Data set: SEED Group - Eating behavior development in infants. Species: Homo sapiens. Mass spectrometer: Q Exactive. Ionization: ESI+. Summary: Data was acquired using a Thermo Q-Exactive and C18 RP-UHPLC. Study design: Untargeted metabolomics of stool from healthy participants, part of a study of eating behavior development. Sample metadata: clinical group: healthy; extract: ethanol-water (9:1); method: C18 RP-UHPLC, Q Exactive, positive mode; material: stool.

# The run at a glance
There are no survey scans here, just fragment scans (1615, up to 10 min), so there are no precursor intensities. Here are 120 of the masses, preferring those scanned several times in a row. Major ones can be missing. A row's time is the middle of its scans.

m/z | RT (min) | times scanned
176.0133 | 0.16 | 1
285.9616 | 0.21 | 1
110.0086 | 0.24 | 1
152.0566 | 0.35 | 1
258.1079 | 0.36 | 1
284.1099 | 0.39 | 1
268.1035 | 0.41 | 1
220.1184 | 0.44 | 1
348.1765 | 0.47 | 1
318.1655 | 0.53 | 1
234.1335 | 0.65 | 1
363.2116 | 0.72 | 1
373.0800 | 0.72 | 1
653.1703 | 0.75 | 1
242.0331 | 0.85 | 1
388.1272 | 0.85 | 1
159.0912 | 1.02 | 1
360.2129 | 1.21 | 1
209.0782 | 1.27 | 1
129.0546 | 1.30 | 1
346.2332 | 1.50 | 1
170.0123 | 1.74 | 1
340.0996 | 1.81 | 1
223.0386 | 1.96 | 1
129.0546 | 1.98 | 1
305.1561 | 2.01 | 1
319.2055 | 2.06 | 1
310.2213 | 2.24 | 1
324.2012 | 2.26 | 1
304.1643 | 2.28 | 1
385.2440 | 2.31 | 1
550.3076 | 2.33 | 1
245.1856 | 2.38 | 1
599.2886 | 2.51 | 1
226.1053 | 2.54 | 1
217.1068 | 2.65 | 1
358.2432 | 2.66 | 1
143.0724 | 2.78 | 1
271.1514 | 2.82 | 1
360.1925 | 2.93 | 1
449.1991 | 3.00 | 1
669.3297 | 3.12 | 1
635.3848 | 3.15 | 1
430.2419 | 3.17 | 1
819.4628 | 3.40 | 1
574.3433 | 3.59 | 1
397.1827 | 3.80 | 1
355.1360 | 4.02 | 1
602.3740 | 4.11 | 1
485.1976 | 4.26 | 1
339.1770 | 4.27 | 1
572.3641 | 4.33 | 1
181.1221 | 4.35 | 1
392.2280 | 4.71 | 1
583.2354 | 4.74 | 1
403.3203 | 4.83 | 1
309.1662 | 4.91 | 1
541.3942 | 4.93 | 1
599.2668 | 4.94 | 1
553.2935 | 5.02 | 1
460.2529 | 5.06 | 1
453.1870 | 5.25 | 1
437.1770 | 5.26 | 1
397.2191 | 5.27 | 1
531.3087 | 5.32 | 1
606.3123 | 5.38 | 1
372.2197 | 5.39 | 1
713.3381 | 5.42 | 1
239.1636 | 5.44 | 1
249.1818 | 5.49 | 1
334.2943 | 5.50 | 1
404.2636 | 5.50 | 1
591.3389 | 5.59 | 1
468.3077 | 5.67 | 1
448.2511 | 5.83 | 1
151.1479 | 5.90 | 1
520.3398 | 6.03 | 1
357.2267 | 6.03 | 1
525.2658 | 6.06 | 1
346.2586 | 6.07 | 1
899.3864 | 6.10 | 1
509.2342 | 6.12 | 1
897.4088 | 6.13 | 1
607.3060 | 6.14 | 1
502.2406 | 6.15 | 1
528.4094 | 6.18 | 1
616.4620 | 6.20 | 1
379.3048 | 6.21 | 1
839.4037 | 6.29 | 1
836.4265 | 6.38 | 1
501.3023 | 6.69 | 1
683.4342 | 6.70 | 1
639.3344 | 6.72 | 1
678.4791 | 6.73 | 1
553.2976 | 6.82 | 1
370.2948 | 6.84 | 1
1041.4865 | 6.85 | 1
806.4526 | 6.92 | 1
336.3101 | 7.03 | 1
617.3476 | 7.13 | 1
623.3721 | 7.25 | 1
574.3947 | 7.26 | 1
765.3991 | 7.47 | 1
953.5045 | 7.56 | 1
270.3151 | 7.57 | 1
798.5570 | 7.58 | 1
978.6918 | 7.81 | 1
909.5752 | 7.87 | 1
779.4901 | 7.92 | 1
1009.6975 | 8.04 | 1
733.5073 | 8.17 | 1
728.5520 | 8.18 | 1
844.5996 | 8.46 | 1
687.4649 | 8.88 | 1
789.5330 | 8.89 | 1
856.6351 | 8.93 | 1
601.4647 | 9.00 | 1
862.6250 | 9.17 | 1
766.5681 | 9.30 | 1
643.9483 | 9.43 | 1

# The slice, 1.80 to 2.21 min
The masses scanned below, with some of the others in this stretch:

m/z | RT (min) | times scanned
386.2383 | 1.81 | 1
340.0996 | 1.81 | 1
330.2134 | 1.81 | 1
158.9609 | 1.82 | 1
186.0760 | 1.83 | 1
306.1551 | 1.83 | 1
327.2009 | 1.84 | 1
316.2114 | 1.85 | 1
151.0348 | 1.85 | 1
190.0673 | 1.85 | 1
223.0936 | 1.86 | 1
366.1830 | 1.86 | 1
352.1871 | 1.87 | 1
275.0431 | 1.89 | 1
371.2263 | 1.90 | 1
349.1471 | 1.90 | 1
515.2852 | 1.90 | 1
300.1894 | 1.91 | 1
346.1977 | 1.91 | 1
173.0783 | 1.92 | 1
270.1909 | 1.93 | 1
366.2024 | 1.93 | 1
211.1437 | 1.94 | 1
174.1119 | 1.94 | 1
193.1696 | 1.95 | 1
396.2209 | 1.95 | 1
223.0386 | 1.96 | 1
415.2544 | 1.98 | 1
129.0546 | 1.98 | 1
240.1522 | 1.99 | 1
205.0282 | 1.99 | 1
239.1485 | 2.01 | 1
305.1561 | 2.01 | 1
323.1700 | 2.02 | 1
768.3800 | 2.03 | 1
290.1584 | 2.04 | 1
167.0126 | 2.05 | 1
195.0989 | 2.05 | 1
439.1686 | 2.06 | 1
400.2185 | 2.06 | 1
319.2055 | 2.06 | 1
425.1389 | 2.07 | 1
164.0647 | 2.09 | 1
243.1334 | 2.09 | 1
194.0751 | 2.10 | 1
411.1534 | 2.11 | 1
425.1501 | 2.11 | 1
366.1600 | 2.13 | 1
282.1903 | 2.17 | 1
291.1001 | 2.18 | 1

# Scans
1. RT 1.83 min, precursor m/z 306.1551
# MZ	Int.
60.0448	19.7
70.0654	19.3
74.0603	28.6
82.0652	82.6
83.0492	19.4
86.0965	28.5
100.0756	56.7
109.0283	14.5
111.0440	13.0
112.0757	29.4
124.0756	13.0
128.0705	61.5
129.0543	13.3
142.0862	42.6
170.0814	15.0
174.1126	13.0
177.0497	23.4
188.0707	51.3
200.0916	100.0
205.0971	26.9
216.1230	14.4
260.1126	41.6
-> C13H24NO7+; most likely C13H23NO7 as [M+H]+. No structure assigned.
Assigned peaks: 260.1126 C11H18NO6+ loss of C2H6O; 216.1230 C10H18NO4+ loss of C3H6O3; 200.0916 C9H14NO4+ loss of C4H10O3; 188.0707 C11H10NO2+; 174.1126 C8H16NO3+ loss of C5H8O4; 170.0814 C8H12NO3+ loss of C5H12O4; 142.0862 C7H12NO2+ loss of C6H12O5; 129.0543 C6H9O3+ loss of C7H15NO4; 128.0705 C6H10NO2+ loss of C7H14O5; 124.0756 C7H10NO+ loss of C6H14O6; 112.0757 C6H10NO+ loss of C7H14O6; 111.0440 C6H7O2+ loss of C7H17NO5; 109.0283 C6H5O2+; 100.0756 C5H10NO+; 86.0965 C5H12N+; 83.0492 C5H7O+; 82.0652 C5H8N+; 74.0603 C3H8NO+; 70.0654 C4H8N+; 60.0448 C2H6NO+

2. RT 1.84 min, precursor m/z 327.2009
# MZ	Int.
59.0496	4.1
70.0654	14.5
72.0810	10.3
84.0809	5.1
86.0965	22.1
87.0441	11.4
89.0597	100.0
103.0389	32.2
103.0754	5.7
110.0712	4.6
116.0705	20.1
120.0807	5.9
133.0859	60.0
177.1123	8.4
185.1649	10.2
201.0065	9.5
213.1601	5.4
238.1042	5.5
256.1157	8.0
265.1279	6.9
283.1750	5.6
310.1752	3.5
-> Tentative formulas, best first: C15H27N4O4+ 0.51. The first would be C15H26N4O4 as [M+H]+. Assuming C15H27N4O4+: peaks explained: 213.1601 C11H21N2O2+, 185.1649 C10H21N2O+, 120.0807 C8H10N+, 116.0705 C5H10NO2+, 110.0712 C5H8N3+, 103.0754 C5H11O2+, 103.0389 C4H7O3+, 87.0441 C4H7O2+, 86.0965 C5H12N+, 84.0809 C5H10N+, 72.0810 C4H10N+, 70.0654 C4H8N+, 59.0496 C3H7O+.

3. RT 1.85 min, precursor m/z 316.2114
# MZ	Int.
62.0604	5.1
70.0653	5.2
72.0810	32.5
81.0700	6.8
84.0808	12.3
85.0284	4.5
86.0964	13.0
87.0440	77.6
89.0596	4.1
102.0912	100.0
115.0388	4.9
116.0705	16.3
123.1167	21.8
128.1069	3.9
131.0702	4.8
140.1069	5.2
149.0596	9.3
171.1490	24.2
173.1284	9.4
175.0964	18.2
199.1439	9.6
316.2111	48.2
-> C16H30NO5+; most likely C16H29NO5 as [M+H]+. No structure assigned.
Candidates for C16H29NO5 [M+H]+, with the chance of each: 14% COC(=O)CCC(=O)OCCN1C(C)(C)CC(O)CC1(C)C; 12% CC1(C)CC(OC(=O)CCCC(=O)O)CC(C)(C)N1CCO (in silico); 74% none of these
Assigned peaks: 316.2111 C16H30NO5+ precursor; 175.0964 C8H15O4+ loss of C8H15NO; 149.0596 C9H9O2+; 140.1069 C8H14NO+ loss of C8H16O4; 131.0702 C6H11O3+ loss of C10H19NO2; 123.1167 C9H15+ loss of C7H15NO5; 116.0705 C5H10NO2+; 115.0388 C5H7O3+; 102.0912 C5H12NO+; 89.0596 C4H9O2+; 87.0440 C4H7O2+; 86.0964 C5H12N+; 85.0284 C4H5O2+; 84.0808 C5H10N+; 81.0700 C6H9+; 72.0810 C4H10N+; 70.0653 C4H8N+; 62.0604 C2H8NO+

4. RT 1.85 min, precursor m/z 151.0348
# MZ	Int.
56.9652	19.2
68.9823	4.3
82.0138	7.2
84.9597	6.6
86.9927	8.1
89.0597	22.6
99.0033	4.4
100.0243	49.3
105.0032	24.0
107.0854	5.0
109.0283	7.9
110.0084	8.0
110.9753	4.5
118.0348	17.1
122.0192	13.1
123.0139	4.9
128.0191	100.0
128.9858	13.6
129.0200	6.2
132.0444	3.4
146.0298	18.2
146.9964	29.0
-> Probably not a sample metabolite as such: magnesium adduct ion, MgC5H7N2O2+. A better scan would help confirm this.

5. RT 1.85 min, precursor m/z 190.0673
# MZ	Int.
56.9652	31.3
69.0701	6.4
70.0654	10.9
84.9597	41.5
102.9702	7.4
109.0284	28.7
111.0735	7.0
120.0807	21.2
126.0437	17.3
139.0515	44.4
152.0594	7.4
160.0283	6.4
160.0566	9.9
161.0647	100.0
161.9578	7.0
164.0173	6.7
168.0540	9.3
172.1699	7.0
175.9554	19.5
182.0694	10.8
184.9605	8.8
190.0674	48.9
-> No confident match or formula.

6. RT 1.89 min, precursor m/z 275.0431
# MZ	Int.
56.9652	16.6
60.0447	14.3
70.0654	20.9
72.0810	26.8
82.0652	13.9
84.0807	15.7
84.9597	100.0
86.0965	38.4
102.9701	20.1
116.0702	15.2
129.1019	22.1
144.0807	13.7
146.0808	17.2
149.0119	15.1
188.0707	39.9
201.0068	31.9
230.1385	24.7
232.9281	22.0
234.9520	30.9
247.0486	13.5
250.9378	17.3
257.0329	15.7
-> Probably not a sample metabolite as such: calcium adduct ion, CaC6H18NO6Cl+.

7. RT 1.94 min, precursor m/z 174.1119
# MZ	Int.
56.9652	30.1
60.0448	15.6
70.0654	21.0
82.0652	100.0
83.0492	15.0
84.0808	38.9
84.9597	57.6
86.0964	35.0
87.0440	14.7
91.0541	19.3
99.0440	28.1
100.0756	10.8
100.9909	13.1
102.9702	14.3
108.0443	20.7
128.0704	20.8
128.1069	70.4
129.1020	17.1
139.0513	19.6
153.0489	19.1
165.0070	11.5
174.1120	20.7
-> C8H16NO3+; most likely C8H15NO3 as [M+H]+. No structure assigned.
Assigned peaks: 174.1120 C8H16NO3+ precursor; 128.1069 C7H14NO+ loss of CH2O2; 128.0704 C6H10NO2+ loss of C2H6O; 108.0443 C6H6NO+; 100.0756 C5H10NO+ loss of C3H6O2; 99.0440 C5H7O2+ loss of C3H9NO; 91.0541 C7H7+; 87.0440 C4H7O2+ loss of C4H9NO; 86.0964 C5H12N+ loss of C3H4O3; 84.0808 C5H10N+ loss of C3H6O3; 83.0492 C5H7O+ loss of C3H9NO2; 82.0652 C5H8N+ loss of C3H8O3; 70.0654 C4H8N+ loss of C4H8O3; 60.0448 C2H6NO+ loss of C6H10O2

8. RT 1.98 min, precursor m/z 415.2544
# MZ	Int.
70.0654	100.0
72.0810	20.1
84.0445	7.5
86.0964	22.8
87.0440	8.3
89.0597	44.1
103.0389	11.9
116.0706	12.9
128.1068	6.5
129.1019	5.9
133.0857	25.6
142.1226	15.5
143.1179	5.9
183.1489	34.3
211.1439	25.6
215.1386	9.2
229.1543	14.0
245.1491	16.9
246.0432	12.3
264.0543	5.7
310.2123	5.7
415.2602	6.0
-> C19H35N4O6+; most likely C19H34N4O6 as [M+H]+. No structure assigned.
Assigned peaks: 310.2123 C16H28N3O3+ loss of C3H7NO3; 245.1491 C11H21N2O4+ loss of C8H14N2O2; 229.1543 C11H21N2O3+ loss of C8H14N2O3; 215.1386 C10H19N2O3+; 211.1439 C11H19N2O2+; 183.1489 C10H19N2O+; 143.1179 C7H15N2O+; 142.1226 C8H16NO+; 129.1019 C6H13N2O+; 128.1068 C7H14NO+; 116.0706 C5H10NO2+; 103.0389 C4H7O3+; 89.0597 C4H9O2+; 87.0440 C4H7O2+; 86.0964 C5H12N+; 84.0445 C4H6NO+; 72.0810 C4H10N+; 70.0654 C4H8N+

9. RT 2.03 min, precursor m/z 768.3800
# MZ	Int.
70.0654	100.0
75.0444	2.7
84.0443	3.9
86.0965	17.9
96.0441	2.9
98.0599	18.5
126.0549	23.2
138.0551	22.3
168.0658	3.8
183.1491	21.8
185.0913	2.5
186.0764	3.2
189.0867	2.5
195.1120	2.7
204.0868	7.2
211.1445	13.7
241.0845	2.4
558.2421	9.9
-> Low-mass fragments fit 138.0551 C7H8NO2+, 126.0549 C6H8NO2+, 98.0599 C5H8NO+, 86.0965 C5H12N+, 70.0654 C4H8N+. Commonly read as 86.0965 (leucine or isoleucine immonium), 70.0654 (proline immonium), though other structures fit.

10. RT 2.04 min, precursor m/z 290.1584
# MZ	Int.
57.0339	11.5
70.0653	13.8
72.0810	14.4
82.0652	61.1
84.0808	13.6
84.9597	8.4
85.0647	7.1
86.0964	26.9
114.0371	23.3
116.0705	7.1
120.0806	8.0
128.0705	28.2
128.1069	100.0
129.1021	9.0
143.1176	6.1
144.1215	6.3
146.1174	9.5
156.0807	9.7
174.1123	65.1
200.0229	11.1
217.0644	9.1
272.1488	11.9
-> Neutral losses: H2O to 272.1488, C6H10O5 to 128.1069. Tentative formulas, best first: C13H24NO6+ 0.83. The first would be C13H23NO6 as [M+H]+. Assuming C13H24NO6+: fragments: 272.1488 C13H22NO5+, 174.1123 C8H16NO3+, 156.0807 C11H10N+, 146.1174 C7H16NO2+, 128.1069 C7H14NO+, 128.0705 C6H10NO2+, 120.0806 C8H10N+, 116.0705 C5H10NO2+, 86.0964 C5H12N+, 85.0647 C5H9O+, 84.0808 C5H10N+, 82.0652 C5H8N+, 72.0810 C4H10N+, 70.0653 C4H8N+, 57.0339 C3H5O+.

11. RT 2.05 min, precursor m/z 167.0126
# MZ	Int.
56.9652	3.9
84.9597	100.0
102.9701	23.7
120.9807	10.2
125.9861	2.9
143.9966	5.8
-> Likely inorganic or metal-containing ion.

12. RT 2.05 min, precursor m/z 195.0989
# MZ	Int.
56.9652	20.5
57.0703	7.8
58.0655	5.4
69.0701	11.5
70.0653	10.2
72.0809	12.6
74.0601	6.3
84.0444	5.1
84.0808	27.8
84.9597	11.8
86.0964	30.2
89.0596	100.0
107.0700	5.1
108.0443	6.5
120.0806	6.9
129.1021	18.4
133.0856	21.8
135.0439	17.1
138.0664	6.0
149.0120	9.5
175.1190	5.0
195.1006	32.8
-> Low-mass fragments fit 129.1021 C6H13N2O+, 120.0806 C8H10N+, 107.0700 C4H11O3+, 89.0596 C4H9O2+, 86.0964 C5H12N+, 84.0808 C5H10N+, 74.0601 C3H8NO+, 72.0809 C4H10N+, 70.0653 C4H8N+, 69.0701 C5H9+, 58.0655 C3H8N+, 57.0703 C4H9+. Commonly read as 89.0596 (polyethylene glycol unit), 86.0964 (leucine or isoleucine immonium), 84.0808 (lysine or pipecolate immonium), though other structures fit.

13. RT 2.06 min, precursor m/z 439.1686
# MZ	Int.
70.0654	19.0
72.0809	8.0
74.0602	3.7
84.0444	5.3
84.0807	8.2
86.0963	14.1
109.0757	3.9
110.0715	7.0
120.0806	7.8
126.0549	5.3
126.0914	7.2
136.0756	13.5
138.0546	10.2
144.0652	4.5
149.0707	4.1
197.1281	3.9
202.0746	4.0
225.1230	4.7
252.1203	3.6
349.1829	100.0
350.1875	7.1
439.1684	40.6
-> Low-mass fragments fit 138.0546 C7H8NO2+, 136.0756 C8H10NO+, 126.0914 C7H12NO+, 126.0549 C6H8NO2+, 120.0806 C8H10N+, 86.0963 C5H12N+, 84.0807 C5H10N+, 84.0444 C4H6NO+, 72.0809 C4H10N+, 70.0654 C4H8N+. Commonly read as 70.0654 (proline immonium), though other structures fit.

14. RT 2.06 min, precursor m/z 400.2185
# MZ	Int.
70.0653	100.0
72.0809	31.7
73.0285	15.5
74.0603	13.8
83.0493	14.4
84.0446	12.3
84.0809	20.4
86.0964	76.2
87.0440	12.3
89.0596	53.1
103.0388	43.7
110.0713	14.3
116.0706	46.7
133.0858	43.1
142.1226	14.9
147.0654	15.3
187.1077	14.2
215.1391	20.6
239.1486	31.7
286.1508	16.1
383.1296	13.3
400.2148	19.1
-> Tentative composition C17H30N5O6+.
Assigned peaks: 400.2148 C17H30N5O6+ precursor; 286.1508 C11H20N5O4+ loss of C6H10O2; 239.1486 C10H23O6+ loss of C7H7N5; 215.1391 C10H19N2O3+ loss of C7H11N3O3; 187.1077 C8H15N2O3+; 147.0654 C6H11O4+; 142.1226 C8H16NO+; 116.0706 C5H10NO2+; 110.0713 C5H8N3+; 103.0388 C4H7O3+; 89.0596 C4H9O2+; 87.0440 C4H7O2+; 86.0964 C5H12N+; 84.0809 C5H10N+; 84.0446 C4H6NO+; 83.0493 C5H7O+; 74.0603 C3H8NO+; 73.0285 C3H5O2+; 72.0809 C4H10N+; 70.0653 C4H8N+

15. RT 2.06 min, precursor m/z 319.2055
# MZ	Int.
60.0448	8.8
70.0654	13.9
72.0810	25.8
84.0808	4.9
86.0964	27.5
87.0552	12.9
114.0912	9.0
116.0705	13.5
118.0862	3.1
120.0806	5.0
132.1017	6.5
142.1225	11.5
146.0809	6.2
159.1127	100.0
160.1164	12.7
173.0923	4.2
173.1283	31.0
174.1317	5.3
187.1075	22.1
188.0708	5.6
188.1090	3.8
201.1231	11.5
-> Low-mass fragments fit 173.1283 C8H17N2O2+, 159.1127 C7H15N2O2+, 146.0809 C6H12NO3+, 142.1225 C8H16NO+, 132.1017 C6H14NO2+, 116.0705 C5H10NO2+, 114.0912 C6H12NO+, 87.0552 C3H7N2O+, 86.0964 C5H12N+, 72.0810 C4H10N+, 70.0654 C4H8N+, 60.0448 C2H6NO+. Commonly read as 86.0964 (leucine or isoleucine immonium), though other structures fit.

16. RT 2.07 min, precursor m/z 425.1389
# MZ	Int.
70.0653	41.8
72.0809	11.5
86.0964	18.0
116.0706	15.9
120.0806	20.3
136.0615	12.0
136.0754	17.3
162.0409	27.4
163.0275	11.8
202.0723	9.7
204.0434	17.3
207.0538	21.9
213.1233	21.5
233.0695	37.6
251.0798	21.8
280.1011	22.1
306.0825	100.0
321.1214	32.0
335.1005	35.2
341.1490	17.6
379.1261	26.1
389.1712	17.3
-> Low-mass fragments fit 162.0409 C6H4N5O+, 136.0754 C8H10NO+, 136.0615 C5H6N5+, 120.0806 C8H10N+, 116.0706 C5H10NO2+, 86.0964 C5H12N+, 72.0809 C4H10N+, 70.0653 C4H8N+. Commonly read as 136.0754 (tyrosine immonium), 120.0806 (phenylalanine immonium), 86.0964 (leucine or isoleucine immonium), though other structures fit. Tentative formulas, best first: C20H21N6O3S+ 0.10.

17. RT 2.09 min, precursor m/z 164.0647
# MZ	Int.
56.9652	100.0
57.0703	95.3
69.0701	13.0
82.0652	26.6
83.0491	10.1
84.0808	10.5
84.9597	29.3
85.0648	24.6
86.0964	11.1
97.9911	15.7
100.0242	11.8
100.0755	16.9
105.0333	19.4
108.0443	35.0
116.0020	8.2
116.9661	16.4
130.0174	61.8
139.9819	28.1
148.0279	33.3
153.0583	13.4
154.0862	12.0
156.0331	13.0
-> No annotation.

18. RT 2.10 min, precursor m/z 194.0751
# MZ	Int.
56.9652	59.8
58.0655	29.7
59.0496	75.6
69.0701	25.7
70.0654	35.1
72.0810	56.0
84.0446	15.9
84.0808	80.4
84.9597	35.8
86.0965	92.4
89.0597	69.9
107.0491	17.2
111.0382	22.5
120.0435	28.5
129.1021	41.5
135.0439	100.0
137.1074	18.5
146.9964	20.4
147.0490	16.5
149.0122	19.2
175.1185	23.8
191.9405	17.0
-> No annotation.

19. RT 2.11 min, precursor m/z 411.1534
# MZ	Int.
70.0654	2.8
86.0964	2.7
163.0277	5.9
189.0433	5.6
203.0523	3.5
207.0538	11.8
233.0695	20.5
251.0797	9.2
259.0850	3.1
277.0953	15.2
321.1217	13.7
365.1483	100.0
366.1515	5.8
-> Neutral losses: CH2O2 to 365.1483. Tentative formulas, best first: C14H27N4O8S+ 0.51. The first would be C14H26N4O8S as [M+H]+. Assuming C14H27N4O8S+: peaks explained: 365.1483 C13H25N4O6S+, 321.1217 C11H21N4O5S+, 277.0953 C9H17N4O4S+, 251.0797 C7H15N4O4S+, 233.0695 C7H13N4O3S+, 207.0538 C5H11N4O3S+, 189.0433 C5H9N4O2S+.

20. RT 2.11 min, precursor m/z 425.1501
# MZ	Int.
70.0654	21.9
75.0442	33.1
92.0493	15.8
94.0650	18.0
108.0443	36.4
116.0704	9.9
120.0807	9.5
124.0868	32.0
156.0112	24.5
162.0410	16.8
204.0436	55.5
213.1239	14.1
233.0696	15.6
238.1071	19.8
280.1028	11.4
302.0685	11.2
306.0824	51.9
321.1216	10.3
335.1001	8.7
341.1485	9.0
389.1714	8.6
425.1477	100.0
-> C18H25N4O6S+; most likely C18H24N4O6S as [M+H]+. No structure assigned.
Candidates for C18H24N4O6S [M+H]+, with the chance of each: 21% Cc1cc(C)nc(NS(=O)(=O)c2ccc(NC3OC(C)C(O)C(O)C3O)cc2)n1 (in silico); 79% none of these
Assigned peaks: 425.1477 C18H25N4O6S+ precursor; 321.1216 C11H21N4O5S+ loss of C7H4O; 302.0685 C12H16NO6S+ loss of C6H9N3; 280.1028 C17H16N2S+•; 238.1071 C12H16NO4+ loss of C6H9N3O2S; 233.0696 C7H13N4O3S+ loss of C11H12O3; 213.1239 C10H17N2O3+; 156.0112 C6H6NO2S+; 124.0868 C6H10N3+; 120.0807 C8H10N+; 116.0704 C5H10NO2+; 108.0443 C6H6NO+; 94.0650 C6H8N+; 92.0493 C6H6N+; 75.0442 C3H7O2+; 70.0654 C4H8N+

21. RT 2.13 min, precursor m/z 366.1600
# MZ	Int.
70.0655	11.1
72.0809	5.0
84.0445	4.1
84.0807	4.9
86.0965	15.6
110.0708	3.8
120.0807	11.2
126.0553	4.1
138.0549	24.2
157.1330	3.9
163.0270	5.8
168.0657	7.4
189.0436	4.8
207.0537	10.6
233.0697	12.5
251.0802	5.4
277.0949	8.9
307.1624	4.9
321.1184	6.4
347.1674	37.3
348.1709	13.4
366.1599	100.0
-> Low-mass fragments fit 168.0657 C8H10NO3+, 138.0549 C7H8NO2+, 126.0553 C6H8NO2+, 120.0807 C8H10N+, 110.0708 C5H8N3+, 86.0965 C5H12N+, 84.0807 C5H10N+, 84.0445 C4H6NO+, 72.0809 C4H10N+, 70.0655 C4H8N+. Commonly read as 120.0807 (phenylalanine immonium), 86.0965 (leucine or isoleucine immonium), 70.0655 (proline immonium), though other structures fit.

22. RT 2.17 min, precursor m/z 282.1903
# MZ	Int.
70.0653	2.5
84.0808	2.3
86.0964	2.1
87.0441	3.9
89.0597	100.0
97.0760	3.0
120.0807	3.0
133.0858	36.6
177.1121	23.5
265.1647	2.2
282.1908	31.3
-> [M+NH4]+ of C12H24O6, probably 18-Crown-6, C1COCCOCCOCCOCCOCCO1.
Candidates for C12H24O6 [M+NH4]+, with the chance of each: 79% 18-Crown-6, C1COCCOCCOCCOCCOCCO1; 21% none of these
Assigned peaks: 282.1908 C12H28NO6+ precursor; 177.1121 C8H17O4+ loss of C4H11NO2; 89.0597 C4H9O2+ loss of C8H19NO4

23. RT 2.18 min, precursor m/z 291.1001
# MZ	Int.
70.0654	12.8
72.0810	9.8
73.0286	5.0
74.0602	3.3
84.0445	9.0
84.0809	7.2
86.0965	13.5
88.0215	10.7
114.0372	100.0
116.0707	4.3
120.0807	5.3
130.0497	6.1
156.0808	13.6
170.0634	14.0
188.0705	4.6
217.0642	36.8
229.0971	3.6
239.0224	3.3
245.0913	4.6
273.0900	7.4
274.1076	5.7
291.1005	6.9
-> C11H19N2O5S+; most likely C11H18N2O5S as [M+H]+. No structure assigned. Class: Carboxylic acids and derivatives.
Assigned peaks: 291.1005 C11H19N2O5S+ precursor; 273.0900 C11H17N2O4S+ loss of H2O; 217.0642 C8H13N2O3S+ loss of C3H6O2; 188.0705 C11H10NO2+; 170.0634 C8H12NOS+ loss of C3H7NO4; 156.0808 C11H10N+; 130.0497 C5H8NO3+ loss of C6H11NO2S; 120.0807 C8H10N+ loss of C3H9NO5S; 116.0707 C5H10NO2+ loss of C6H9NO3S; 114.0372 C5H8NS+ loss of C6H11NO5; 88.0215 C3H6NS+; 86.0965 C5H12N+; 84.0809 C5H10N+; 84.0445 C4H6NO+; 73.0286 C3H5O2+; 72.0810 C4H10N+; 70.0654 C4H8N+

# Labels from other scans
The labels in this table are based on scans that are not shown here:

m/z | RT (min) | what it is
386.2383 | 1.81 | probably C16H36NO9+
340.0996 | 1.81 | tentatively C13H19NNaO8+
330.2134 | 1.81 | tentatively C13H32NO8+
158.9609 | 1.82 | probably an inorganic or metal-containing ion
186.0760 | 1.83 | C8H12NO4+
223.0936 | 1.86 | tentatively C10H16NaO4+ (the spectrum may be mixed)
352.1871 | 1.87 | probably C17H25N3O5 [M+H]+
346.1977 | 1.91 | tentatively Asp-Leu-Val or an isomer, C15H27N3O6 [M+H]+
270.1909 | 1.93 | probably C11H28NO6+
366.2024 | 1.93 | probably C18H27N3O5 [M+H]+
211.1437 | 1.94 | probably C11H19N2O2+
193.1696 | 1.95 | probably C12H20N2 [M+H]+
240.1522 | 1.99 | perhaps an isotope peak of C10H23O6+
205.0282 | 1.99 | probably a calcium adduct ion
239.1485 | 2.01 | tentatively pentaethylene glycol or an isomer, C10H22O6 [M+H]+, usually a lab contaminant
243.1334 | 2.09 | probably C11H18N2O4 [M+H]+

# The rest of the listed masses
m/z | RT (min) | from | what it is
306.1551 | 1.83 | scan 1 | probably C13H23NO7 [M+H]+
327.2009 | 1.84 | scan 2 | unlabelled
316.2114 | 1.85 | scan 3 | probably C16H29NO5 [M+H]+
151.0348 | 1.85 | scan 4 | probably a magnesium adduct ion
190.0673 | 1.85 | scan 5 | unlabelled
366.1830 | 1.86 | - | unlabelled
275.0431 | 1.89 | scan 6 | probably a calcium adduct ion
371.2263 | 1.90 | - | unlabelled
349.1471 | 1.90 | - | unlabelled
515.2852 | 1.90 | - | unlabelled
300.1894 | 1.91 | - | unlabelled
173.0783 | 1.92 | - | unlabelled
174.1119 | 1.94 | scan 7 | probably C8H15NO3 [M+H]+
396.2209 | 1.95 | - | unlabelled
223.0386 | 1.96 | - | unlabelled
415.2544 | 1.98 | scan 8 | probably C19H34N4O6 [M+H]+
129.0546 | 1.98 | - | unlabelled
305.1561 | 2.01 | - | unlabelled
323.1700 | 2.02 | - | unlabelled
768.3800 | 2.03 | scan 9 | unlabelled
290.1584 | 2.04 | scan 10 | unlabelled
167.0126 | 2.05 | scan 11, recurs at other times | probably an inorganic or metal-containing ion (perhaps background, or a peak's tail)
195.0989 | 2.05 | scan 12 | unlabelled
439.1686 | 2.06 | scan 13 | unlabelled
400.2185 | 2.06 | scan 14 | tentatively C17H30N5O6+
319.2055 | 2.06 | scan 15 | unlabelled
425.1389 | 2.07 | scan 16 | unlabelled
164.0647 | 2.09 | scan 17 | unlabelled
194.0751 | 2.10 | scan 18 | unlabelled
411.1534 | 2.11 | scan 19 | unlabelled
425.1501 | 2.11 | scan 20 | probably C18H24N4O6S [M+H]+
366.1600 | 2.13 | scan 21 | unlabelled
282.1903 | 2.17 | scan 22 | likely 18-Crown-6, C12H24O6 [M+NH4]+, usually a lab contaminant
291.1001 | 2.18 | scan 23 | probably C11H18N2O5S [M+H]+